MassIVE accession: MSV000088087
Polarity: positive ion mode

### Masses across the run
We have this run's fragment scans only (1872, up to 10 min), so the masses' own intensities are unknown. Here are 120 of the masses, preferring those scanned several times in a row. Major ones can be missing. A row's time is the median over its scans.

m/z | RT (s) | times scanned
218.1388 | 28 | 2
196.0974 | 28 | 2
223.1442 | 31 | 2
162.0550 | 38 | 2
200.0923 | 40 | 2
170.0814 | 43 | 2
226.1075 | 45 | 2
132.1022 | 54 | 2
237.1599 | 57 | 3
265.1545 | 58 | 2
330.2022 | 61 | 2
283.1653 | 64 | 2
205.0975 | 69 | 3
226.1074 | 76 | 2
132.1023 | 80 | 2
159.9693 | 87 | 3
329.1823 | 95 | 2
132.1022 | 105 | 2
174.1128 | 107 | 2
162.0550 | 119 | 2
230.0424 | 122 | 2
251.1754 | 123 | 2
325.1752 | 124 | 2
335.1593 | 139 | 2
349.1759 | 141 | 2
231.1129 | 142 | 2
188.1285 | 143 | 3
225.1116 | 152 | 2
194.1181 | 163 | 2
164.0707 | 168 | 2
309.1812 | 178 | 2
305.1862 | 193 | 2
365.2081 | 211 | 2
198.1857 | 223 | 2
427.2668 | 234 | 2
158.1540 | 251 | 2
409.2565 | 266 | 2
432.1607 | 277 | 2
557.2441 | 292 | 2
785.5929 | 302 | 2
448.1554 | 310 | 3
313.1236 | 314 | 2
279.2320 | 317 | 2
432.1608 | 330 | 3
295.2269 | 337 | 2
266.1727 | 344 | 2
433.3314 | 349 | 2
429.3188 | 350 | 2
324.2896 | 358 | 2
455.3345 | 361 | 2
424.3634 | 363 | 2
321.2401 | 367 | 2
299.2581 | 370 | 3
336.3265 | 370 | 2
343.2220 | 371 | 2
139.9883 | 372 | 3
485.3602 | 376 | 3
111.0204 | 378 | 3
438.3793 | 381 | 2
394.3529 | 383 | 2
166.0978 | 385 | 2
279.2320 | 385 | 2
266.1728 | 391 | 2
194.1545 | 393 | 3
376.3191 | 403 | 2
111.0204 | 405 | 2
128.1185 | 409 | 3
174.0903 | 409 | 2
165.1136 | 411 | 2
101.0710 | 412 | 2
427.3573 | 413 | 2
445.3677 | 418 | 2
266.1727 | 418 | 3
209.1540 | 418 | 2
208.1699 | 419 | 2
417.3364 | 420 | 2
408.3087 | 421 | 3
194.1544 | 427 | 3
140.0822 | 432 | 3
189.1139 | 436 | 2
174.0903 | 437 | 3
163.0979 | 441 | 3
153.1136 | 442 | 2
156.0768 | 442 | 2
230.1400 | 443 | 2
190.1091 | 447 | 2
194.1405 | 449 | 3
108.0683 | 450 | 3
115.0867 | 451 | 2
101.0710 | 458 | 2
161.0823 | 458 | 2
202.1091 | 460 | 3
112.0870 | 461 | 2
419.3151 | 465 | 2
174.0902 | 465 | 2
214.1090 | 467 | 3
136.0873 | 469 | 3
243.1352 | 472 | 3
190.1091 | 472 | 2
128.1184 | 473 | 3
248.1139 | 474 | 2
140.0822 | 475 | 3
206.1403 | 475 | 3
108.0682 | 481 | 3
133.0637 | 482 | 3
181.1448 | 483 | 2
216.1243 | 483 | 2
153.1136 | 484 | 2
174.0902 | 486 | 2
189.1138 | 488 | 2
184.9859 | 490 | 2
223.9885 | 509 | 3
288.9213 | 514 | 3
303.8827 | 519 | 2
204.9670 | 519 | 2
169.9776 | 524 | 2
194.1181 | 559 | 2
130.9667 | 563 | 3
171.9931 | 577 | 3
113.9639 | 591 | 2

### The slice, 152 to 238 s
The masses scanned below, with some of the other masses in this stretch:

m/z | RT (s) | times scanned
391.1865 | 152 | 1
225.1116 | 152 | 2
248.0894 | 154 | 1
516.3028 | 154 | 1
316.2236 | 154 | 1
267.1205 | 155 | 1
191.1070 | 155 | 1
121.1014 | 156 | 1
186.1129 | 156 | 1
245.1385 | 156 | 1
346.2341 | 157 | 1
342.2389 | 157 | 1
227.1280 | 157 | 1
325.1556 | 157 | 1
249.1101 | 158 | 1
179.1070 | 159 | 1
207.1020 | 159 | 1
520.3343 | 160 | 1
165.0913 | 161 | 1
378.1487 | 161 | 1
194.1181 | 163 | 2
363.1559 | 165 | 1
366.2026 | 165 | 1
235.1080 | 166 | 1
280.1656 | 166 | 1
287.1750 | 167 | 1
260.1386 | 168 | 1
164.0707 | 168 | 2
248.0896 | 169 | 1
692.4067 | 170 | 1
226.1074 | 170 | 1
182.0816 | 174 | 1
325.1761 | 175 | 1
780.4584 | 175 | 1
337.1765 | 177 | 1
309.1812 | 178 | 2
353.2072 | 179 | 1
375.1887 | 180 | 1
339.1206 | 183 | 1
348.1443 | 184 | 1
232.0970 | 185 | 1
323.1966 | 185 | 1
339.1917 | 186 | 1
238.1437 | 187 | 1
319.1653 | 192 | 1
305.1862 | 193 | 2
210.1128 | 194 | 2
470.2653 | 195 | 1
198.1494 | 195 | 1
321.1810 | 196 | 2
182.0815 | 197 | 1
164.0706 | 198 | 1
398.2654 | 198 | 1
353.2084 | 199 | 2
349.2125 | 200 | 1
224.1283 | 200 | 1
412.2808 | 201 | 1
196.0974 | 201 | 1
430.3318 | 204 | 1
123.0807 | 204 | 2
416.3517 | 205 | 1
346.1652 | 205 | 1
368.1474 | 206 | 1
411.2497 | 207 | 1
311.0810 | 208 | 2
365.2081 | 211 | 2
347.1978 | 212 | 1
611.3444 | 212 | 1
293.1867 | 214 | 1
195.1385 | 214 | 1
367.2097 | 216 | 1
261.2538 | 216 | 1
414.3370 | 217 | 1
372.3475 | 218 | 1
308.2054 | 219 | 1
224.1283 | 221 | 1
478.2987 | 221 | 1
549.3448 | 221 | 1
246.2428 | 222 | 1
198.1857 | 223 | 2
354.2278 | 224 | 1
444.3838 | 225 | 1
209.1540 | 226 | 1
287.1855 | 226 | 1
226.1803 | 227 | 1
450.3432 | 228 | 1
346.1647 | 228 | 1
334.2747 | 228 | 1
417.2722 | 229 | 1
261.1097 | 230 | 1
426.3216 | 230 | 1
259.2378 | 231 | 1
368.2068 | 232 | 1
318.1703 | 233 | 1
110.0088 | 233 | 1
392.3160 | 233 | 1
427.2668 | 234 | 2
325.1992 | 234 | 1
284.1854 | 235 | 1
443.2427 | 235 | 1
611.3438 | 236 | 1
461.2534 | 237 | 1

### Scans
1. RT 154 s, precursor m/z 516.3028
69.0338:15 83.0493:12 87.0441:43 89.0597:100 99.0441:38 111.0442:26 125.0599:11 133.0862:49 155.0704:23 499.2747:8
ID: Ion formula probably C22H46NO12+.
Ranked candidates for C22H42O12 [M+NH4]+: OCCOCCOCCOCCOC1COC2C(OCCOCCOCCOCCO)COC12: 0.28; O=C(CCCCC(=O)OCCOCCOCCOCCO)OCCOCCOCCOCCO: 0.06; OCCOCCOCCOCCOCCOC1COC2C(OCCOCCOCCO)COC12 (in silico): 0.03; none of these: 0.63
Assigned peaks: 69.0338 C4H5O+; 83.0493 C5H7O+; 87.0441 C4H7O2+; 89.0597 C4H9O2+; 99.0441 C5H7O2+; 111.0442 C6H7O2+; 125.0599 C7H9O2+; 133.0862 C6H13O3+; 155.0704 C8H11O3+; 499.2747 C22H43O12+ (NH3 lost)

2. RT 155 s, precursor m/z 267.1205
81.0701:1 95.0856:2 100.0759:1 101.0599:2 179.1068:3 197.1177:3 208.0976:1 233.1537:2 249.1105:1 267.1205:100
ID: Precursor loses H2O to 249.1105. Low-mass fragments fit 101.0599 C5H9O2+, 100.0759 C5H10NO+, 95.0856 C7H11+, 81.0701 C6H9+.

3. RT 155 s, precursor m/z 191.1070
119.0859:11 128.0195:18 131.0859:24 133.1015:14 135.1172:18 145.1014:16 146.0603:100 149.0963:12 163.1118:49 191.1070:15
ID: Composition C12H15O2+; not identified further.
Assigned peaks: 119.0859 C9H11+ (C3H4O2 lost); 131.0859 C10H11+ (C2H4O2 lost); 133.1015 C10H13+ (C2H2O2 lost); 135.1172 C10H15+ (C2O2 lost); 145.1014 C11H13+ (CH2O2 lost); 149.0963 C10H13O+ (C2H2O lost); 163.1118 C11H15O+ (CO lost); 191.1070 precursor

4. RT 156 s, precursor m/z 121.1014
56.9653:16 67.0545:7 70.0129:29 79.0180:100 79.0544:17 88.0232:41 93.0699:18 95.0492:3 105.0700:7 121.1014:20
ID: Composition C9H13+; not identified further. A better scan would help confirm this. Some main peaks are unassigned, so the spectrum may be mixed.

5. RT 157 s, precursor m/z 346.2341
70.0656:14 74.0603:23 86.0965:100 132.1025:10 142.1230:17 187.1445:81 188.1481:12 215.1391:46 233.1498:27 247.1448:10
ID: Likely formula C16H31N3O5 ([M+H]+, ion C16H32N3O5+). Class: Polypeptides.
Ranked candidates for C16H31N3O5 [M+H]+: Thr-Ile-Ile, CCC(C)C(NC(=O)C(NC(=O)C(N)C(C)O)C(C)CC)C(=O)O: 0.13; Thr-Ile-Leu, CCC(C)C(NC(=O)C(N)C(C)O)C(=O)NC(CC(C)C)C(=O)O: 0.07; Thr-Leu-Ile, CCC(C)C(NC(=O)C(CC(C)C)NC(=O)C(N)C(C)O)C(=O)O: 0.05; none of these: 0.75
Assigned peaks: 70.0656 C4H8N+; 74.0603 C3H8NO+; 86.0965 C5H12N+; 132.1025 C6H14NO2+; 142.1230 C8H16NO+; 187.1445 C9H19N2O2+; 215.1391 C10H19N2O3+; 233.1498 C10H21N2O4+; 247.1448 C14H19N2O2+

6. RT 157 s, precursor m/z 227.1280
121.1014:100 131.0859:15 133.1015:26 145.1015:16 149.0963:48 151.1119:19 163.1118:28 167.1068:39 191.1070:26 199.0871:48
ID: Likely formula C12H18O4 ([M+H]+, ion C12H19O4+).
Assigned peaks: 121.1014 C9H13+; 131.0859 C10H11+; 133.1015 C10H13+ (C2H6O4 lost); 145.1015 C11H13+; 149.0963 C10H13O+ (C2H6O3 lost); 151.1119 C10H15O+ (C2H4O3 lost); 163.1118 C11H15O+ (CH2O2 + H2O lost); 167.1068 C10H15O2+ (C2H4O2 lost); 191.1070 C12H15O2+ (2 H2O lost)

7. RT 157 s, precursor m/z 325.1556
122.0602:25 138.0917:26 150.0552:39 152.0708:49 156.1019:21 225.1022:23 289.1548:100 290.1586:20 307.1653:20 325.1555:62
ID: Low-mass fragments fit 156.1019 C8H14NO2+, 152.0708 C8H10NO2+, 138.0917 C8H12NO+, 122.0602 C7H8NO+. Tentative formulas, best first: C19H21N2O3+, score 0.12.

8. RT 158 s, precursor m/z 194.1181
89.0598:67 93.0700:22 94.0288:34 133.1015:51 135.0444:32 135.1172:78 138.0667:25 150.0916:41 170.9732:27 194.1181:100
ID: Ion formula probably C11H16NO2+. A better scan would help confirm this.
Assigned peaks: 93.0700 C7H9+; 94.0288 C5H4NO+; 133.1015 C10H13+ (CH3NO2 lost); 135.0444 C8H7O2+ (C3H9N lost); 135.1172 C10H15+ (CHNO2 lost); 150.0916 C9H12NO+ (C2H4O lost); 194.1181 precursor

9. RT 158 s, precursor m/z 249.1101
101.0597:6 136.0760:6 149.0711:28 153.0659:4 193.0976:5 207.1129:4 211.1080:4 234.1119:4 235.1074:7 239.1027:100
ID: Elutes with scan 6, and the two masses fit one molecule, C12H18O4, as [M+H]+ there and [M+Na]+ here. That would make the ion C12H18NaO4+.

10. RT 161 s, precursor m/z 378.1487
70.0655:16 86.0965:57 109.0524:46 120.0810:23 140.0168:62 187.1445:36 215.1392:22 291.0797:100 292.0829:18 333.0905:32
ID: Precursor loses C2H7N to 333.0905. Tentative formulas, best first: C18H24N3O4S+, score 0.75. The first would be C18H23N3O4S as [M+H]+. Assuming C18H24N3O4S+: assigned ions: 333.0905 C16H17N2O4S+, 291.0797 C14H15N2O3S+, 215.1392 C10H19N2O3+, 187.1445 C9H19N2O2+, 140.0168 C6H6NOS+, 120.0810 C8H10N+, 86.0965 C5H12N+, 70.0655 C4H8N+.

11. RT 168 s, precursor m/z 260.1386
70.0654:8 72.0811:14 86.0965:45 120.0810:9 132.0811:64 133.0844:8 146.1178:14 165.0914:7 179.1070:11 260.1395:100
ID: Low-mass fragments fit 165.0914 C10H13O2+, 132.0811 C9H10N+, 120.0810 C8H10N+, 86.0965 C5H12N+, 72.0811 C4H10N+, 70.0654 C4H8N+. Often a marker: 86.0965 (leucine or isoleucine immonium); isomers are possible.

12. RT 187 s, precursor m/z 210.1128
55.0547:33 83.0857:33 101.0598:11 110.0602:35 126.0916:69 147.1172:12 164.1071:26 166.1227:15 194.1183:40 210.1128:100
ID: Composition C11H16NO3+; not identified further.
Assigned peaks: 55.0547 C4H7+; 83.0857 C6H11+; 101.0598 C5H9O2+; 110.0602 C6H8NO+; 126.0916 C7H12NO+ (C4H4O2 lost); 164.1071 C10H14NO+ (CH2O2 lost); 166.1227 C10H16NO+ (CO2 lost); 210.1128 precursor

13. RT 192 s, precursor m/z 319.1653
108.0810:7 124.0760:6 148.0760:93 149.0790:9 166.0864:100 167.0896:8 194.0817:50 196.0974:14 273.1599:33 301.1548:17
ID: Likely formula C17H22N2O4 ([M+H]+, ion C17H23N2O4+).
Assigned peaks: 108.0810 C7H10N+; 124.0760 C7H10NO+; 148.0760 C9H10NO+; 166.0864 C9H12NO2+; 194.0817 C10H12NO3+; 196.0974 C10H14NO3+; 273.1599 C16H21N2O2+ (CH2O2 lost); 301.1548 C17H21N2O3+ (H2O lost)

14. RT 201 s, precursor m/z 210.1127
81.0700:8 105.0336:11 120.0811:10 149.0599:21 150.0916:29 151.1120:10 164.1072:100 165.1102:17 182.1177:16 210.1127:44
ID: Likely formula C11H15NO3 ([M+H]+, ion C11H16NO3+).
Assigned peaks: 81.0700 C6H9+; 105.0336 C7H5O+; 120.0811 C8H10N+ (C3H6O3 lost); 149.0599 C9H9O2+ (C2H7NO lost); 150.0916 C9H12NO+ (C2H4O2 lost); 151.1120 C10H15O+ (CHNO2 lost); 164.1072 C10H14NO+ (CH2O2 lost); 182.1177 C10H16NO2+ (CO lost); 210.1127 precursor

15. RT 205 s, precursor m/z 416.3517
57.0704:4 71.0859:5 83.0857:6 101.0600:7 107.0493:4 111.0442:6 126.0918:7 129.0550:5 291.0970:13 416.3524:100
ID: Low-mass fragments fit 129.0550 C6H9O3+, 126.0918 C7H12NO+, 111.0442 C6H7O2+, 107.0493 C7H7O+, 101.0600 C5H9O2+, 83.0857 C6H11+, 71.0859 C5H11+, 57.0704 C4H9+.

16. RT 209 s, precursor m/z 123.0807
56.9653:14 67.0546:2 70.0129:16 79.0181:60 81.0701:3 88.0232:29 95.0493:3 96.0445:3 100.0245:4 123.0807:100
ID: Likely formula C8H10O ([M+H]+, ion C8H11O+).
Assigned peaks: 79.0181 C5H3O+ (C3H8 lost); 81.0701 C6H9+ (C2H2O lost); 95.0493 C6H7O+ (C2H4 lost); 123.0807 precursor

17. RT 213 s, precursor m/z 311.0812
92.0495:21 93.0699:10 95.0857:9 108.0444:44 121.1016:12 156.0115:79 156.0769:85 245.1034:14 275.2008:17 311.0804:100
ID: [M+H]+ of C12H14N4O4S. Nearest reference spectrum Sulfadimethoxine, COc1cc(NS(=O)(=O)c2ccc(N)cc2)nc(OC)n1; the fit is partial, so an isomer is as likely. Ambiguous: Sulfadoxine (COc1ncnc(NS(=O)(=O)c2ccc(N)cc2)c1OC) fits too. Class: Benzenoids / Benzene and substituted derivatives.
Assigned peaks: 92.0495 C6H6N+; 108.0444 C6H6NO+; 156.0115 C6H6NO2S+; 156.0769 C6H10N3O2+; 245.1034 C12H13N4O2+ (H2O2S lost); 311.0804 precursor

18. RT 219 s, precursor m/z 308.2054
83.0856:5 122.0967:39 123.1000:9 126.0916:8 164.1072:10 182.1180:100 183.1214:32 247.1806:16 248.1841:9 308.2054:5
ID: Ion formula probably C17H27N2O3+. The selected precursor is its M+1 isotope peak.

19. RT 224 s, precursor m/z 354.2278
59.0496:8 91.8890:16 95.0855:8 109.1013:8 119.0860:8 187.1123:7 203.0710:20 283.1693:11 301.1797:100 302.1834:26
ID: Ion formula probably C19H32NO5+.
Assigned peaks: 59.0496 C3H7O+; 95.0855 C7H11+; 109.1013 C8H13+; 119.0860 C9H11+; 187.1123 C13H15O+; 283.1693 C19H23O2+; 301.1797 C19H25O3+ (2 H2O + NH3 lost)

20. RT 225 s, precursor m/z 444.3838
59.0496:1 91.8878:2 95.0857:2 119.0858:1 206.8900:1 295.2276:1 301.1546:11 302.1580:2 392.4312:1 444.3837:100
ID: Low-mass fragments fit 119.0858 C9H11+, 95.0857 C7H11+, 59.0496 C3H7O+.

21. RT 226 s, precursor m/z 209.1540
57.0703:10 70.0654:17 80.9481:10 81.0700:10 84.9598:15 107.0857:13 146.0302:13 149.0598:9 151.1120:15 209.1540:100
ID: Low-mass fragments fit 151.1120 C10H15O+, 107.0857 C8H11+, 81.0700 C6H9+, 57.0703 C4H9+.

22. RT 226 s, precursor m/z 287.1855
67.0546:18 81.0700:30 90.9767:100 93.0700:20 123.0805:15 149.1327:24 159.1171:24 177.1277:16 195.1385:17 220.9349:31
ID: Ion formula probably C15H27O5+.
Assigned peaks: 67.0546 C5H7+; 81.0700 C6H9+; 93.0700 C7H9+; 123.0805 C8H11O+; 149.1327 C11H17+; 159.1171 C12H15+; 177.1277 C12H17O+; 195.1385 C12H19O2+ (C3H8O3 lost)

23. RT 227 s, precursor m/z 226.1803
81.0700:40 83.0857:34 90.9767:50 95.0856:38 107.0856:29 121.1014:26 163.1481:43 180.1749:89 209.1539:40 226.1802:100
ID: Ion formula probably C13H24NO2+.
Assigned peaks: 81.0700 C6H9+; 83.0857 C6H11+; 95.0856 C7H11+; 107.0856 C8H11+; 121.1014 C9H13+; 163.1481 C12H19+ (CH5NO2 lost); 180.1749 C12H22N+ (CH2O2 lost); 209.1539 C13H21O2+ (NH3 lost); 226.1802 precursor

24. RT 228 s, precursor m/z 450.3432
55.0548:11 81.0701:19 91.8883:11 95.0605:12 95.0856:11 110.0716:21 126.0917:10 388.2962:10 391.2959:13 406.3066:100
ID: Low-mass fragments fit 126.0917 C7H12NO+, 110.0716 C5H8N3+, 95.0856 C7H11+, 95.0605 C5H7N2+, 81.0701 C6H9+, 55.0548 C4H7+. Often a marker: 110.0716 (histidine immonium); isomers are possible.

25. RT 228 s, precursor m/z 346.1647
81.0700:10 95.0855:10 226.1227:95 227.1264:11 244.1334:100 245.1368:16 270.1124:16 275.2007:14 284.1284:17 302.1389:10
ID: Ion formula probably C19H24NO5+.
Assigned peaks: 81.0700 C6H9+; 95.0855 C7H11+; 226.1227 C15H16NO+; 244.1334 C15H18NO2+; 270.1124 C16H16NO3+ (C3H8O2 lost); 284.1284 C17H18NO3+ (C2H6O2 lost); 302.1389 C17H20NO4+ (C2H4O lost)

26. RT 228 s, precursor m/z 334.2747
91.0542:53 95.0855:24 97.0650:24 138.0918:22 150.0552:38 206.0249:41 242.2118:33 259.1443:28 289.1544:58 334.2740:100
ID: Likely formula C21H36NO2 ([M]+, ion C21H36NO2+). A better scan would help confirm this.
Ranked candidates for C21H36NO2 [M]+: C[N+](C)(CCCCCCCCCCCC(=O)O)Cc1ccccc1 (in silico): 0.18; none of these: 0.82
Assigned peaks: 91.0542 C7H7+; 95.0855 C7H11+; 97.0650 C6H9O+; 138.0918 C8H12NO+; 150.0552 C8H8NO2+; 242.2118 C14H28NO2+ (C7H8 lost); 334.2740 precursor

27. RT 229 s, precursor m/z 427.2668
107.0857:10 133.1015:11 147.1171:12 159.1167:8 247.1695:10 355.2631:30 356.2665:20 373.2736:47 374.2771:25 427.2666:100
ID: Composition C21H40NaO7+; not identified further. Another ion of the same compound would help confirm this.

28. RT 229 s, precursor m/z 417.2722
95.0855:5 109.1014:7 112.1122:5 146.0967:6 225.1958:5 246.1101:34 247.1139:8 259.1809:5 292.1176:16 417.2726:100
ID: Ion formula probably C22H38N2NaO4+. A better scan would help confirm this.
Assigned peaks: 95.0855 C7H11+; 109.1014 C8H13+; 112.1122 C7H14N+; 146.0967 C10H12N+; 225.1958 C13H25N2O+; 246.1101 C12H17NNaO3+; 259.1809 C16H23N2O+; 417.2726 precursor

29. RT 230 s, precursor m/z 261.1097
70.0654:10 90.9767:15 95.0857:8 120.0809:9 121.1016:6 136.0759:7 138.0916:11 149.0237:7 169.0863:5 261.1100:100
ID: Low-mass fragments fit 169.0863 C9H13O3+, 138.0916 C8H12NO+, 136.0759 C8H10NO+, 121.1016 C9H13+, 120.0809 C8H10N+, 95.0857 C7H11+, 70.0654 C4H8N+. Often a marker: 136.0759 (tyrosine immonium), 120.0809 (phenylalanine immonium), 70.0654 (proline immonium); isomers are possible.

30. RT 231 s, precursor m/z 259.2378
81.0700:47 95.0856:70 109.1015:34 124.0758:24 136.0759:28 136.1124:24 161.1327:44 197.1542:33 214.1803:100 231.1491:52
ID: Precursor loses C2H7N to 214.1803. Low-mass fragments fit 95.0856 C7H11+, 81.0700 C6H9+.

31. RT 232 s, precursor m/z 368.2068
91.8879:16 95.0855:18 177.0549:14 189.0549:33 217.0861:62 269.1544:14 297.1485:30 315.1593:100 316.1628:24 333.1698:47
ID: Likely formula C19H26O6 ([M+NH4]+, ion C19H30NO6+).
Assigned peaks: 95.0855 C7H11+; 177.0549 C10H9O3+; 189.0549 C11H9O3+; 269.1544 C18H21O2+; 297.1485 C19H21O3+; 315.1593 C19H23O4+ (2 H2O + NH3 lost); 333.1698 C19H25O5+ (H2O + NH3 lost)

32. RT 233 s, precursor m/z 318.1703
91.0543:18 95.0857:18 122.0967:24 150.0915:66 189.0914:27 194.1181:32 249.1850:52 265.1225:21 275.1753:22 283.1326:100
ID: Ion formula probably C18H24NO4+.
Assigned peaks: 91.0543 C7H7+; 95.0857 C7H11+; 150.0915 C9H12NO+; 189.0914 C12H13O2+; 194.1181 C11H16NO2+; 265.1225 C18H17O2+ (2 H2O + NH3 lost); 283.1326 C18H19O3+ (H2O + NH3 lost)

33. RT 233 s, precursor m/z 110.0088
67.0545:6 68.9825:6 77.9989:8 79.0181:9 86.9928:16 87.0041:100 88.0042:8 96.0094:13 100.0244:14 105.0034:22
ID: Likely magnesium adduct ion: MgC3H4NO2+.

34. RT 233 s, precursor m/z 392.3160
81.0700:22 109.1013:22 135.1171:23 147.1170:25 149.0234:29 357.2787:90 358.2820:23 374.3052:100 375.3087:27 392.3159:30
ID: Composition C24H42NO3+; not identified further. Class: Steroids and steroid derivatives.
Assigned peaks: 81.0700 C6H9+; 109.1013 C8H13+; 135.1171 C10H15+; 147.1170 C11H15+; 149.0234 C8H5O3+; 357.2787 C24H37O2+ (H2O + NH3 lost); 374.3052 C24H40NO2+ (H2O lost); 392.3159 precursor

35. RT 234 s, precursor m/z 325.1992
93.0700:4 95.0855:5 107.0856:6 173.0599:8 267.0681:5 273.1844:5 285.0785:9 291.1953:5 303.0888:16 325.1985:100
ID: Ion formula probably C16H30NaO5+. Another ion of the same compound would help confirm this.

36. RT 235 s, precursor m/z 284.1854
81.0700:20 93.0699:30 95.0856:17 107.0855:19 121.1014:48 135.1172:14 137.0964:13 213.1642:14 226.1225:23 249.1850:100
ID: Likely formula C15H22O4 ([M+NH4]+, ion C15H26NO4+).
Assigned peaks: 81.0700 C6H9+; 93.0699 C7H9+; 95.0856 C7H11+; 107.0855 C8H11+; 121.1014 C9H13+; 135.1172 C10H15+; 137.0964 C9H13O+

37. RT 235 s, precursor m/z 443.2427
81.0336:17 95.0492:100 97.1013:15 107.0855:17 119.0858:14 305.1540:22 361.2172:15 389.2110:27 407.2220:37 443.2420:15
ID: Composition C26H35O6+; not identified further.
Assigned peaks: 81.0336 C5H5O+; 95.0492 C6H7O+; 97.1013 C7H13+; 107.0855 C8H11+; 119.0858 C9H11+; 361.2172 C25H29O2+; 389.2110 C26H29O3+ (3 H2O lost); 407.2220 C26H31O4+ (2 H2O lost); 443.2420 precursor

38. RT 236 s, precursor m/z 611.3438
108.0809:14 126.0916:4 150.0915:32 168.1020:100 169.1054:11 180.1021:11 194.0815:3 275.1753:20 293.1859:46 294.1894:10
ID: Ion formula probably C33H47N4O7+. Class: Tetrapyrroles and derivatives.
Assigned peaks: 108.0809 C7H10N+; 126.0916 C7H12NO+; 150.0915 C9H12NO+; 168.1020 C9H14NO2+; 180.1021 C10H14NO2+; 275.1753 C16H23N2O2+; 293.1859 C16H25N2O3+

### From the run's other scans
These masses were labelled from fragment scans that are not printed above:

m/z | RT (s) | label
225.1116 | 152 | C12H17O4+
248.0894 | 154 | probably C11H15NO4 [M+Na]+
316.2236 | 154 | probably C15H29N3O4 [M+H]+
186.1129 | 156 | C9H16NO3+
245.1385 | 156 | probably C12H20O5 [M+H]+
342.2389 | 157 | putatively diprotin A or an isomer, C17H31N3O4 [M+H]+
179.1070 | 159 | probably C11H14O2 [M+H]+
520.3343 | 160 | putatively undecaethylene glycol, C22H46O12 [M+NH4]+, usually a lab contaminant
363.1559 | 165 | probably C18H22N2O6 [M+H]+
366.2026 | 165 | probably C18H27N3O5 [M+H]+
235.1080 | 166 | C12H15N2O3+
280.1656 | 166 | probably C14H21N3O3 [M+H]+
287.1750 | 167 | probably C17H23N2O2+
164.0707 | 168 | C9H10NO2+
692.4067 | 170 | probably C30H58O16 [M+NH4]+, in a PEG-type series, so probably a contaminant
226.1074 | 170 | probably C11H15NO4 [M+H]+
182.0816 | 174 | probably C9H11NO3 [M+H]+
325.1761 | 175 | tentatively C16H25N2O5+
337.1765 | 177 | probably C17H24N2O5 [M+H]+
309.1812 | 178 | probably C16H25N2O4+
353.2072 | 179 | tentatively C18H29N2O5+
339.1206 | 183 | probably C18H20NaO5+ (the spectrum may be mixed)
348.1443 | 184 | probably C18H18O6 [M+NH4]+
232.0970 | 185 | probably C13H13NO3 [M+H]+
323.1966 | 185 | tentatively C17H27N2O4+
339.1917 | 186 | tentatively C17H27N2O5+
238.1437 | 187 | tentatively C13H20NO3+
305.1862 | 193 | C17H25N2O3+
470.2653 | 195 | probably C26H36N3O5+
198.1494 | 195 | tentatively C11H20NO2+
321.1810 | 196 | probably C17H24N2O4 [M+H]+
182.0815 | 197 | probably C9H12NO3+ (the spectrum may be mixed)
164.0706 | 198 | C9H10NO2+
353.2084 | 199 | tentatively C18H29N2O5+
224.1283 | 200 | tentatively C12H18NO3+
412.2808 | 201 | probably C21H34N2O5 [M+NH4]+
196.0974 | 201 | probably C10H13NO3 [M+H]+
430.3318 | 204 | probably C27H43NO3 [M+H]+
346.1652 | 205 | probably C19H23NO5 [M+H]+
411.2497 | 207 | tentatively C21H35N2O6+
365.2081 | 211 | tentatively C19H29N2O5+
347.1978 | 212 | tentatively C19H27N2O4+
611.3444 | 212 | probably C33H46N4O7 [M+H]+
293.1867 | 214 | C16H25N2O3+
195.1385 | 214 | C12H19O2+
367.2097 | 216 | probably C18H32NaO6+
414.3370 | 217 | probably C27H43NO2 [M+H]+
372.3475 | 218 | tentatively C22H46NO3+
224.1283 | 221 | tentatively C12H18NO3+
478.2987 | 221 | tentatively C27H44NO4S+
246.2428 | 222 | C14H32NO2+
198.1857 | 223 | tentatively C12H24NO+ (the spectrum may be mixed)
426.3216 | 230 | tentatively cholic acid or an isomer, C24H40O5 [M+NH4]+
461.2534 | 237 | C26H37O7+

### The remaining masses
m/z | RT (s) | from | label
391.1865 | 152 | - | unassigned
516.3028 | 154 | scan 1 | tentatively C22H46NO12+, in a PEG-type series, so probably a contaminant
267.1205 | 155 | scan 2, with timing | probably [M+Na]+ of the molecule that gives 245.1385 (C12H20O5)
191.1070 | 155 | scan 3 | C12H15O2+
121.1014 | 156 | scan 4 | probably C9H13+ (the spectrum may be mixed)
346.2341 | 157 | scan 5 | probably C16H31N3O5 [M+H]+
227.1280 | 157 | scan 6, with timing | probably [M+H-H2O]+ of the molecule that gives 245.1385 (C12H20O5)
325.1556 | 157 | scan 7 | unassigned
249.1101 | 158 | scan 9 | tentatively C12H18NaO4+ (the spectrum may be mixed)
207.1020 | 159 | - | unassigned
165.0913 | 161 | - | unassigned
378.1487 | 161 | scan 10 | unassigned
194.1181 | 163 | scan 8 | tentatively C11H16NO2+
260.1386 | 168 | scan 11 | unassigned
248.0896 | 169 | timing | probably [M+Na]+ of the molecule that gives 226.1074 (C11H15NO4)
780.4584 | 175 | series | likely a PEG-type polymer or detergent, in a series 44.026 Da apart in neutral mass
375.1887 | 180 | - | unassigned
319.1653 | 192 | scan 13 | probably C17H22N2O4 [M+H]+
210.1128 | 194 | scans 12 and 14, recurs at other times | probably C11H15NO3 [M+H]+ (perhaps background, or a peak's tail)
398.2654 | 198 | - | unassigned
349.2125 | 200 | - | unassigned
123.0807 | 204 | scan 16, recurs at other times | probably C8H10O [M+H]+ (perhaps background, or a peak's tail)
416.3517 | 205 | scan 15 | unassigned
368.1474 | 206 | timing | probably [M+Na]+ of the molecule that gives 346.1652 (C19H23NO5)
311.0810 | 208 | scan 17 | tentatively Sulfadimethoxine or an isomer, C12H14N4O4S [M+H]+, often an added standard
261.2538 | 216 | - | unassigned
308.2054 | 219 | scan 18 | perhaps an isotope peak of C17H27N2O3+
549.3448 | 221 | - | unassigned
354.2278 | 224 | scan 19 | tentatively C19H32NO5+
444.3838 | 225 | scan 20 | unassigned
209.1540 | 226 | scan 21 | unassigned
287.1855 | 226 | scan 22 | tentatively C15H27O5+
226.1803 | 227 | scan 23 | tentatively C13H24NO2+
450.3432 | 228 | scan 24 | unassigned
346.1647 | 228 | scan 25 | tentatively C19H24NO5+
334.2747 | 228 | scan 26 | probably C21H36NO2 [M]+
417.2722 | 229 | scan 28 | tentatively C22H38N2NaO4+
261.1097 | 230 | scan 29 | unassigned
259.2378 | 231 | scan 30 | unassigned
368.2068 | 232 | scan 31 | probably C19H26O6 [M+NH4]+
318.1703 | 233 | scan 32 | tentatively C18H24NO4+
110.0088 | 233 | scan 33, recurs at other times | probably a magnesium adduct ion (perhaps background, or a peak's tail)
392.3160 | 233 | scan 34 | C24H42NO3+
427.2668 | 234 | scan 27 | probably C21H40NaO7+
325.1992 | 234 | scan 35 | tentatively C16H30NaO5+
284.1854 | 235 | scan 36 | probably C15H22O4 [M+NH4]+
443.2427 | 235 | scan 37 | C26H35O6+
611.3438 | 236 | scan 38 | tentatively C33H47N4O7+

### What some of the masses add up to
- At 156 s, 3 masses probably come from one molecule, C12H20O5: 245.1385 [M+H]+, 267.1205 [M+Na]+ and 227.1280 [M+H-H2O]+.
- At 170 s, 2 masses probably come from one molecule, C11H15NO4: 226.1074 [M+H]+ and 248.0896 [M+Na]+.
- At 205 s, 2 masses probably come from one molecule, C19H23NO5: 346.1652 [M+H]+ and 368.1474 [M+Na]+.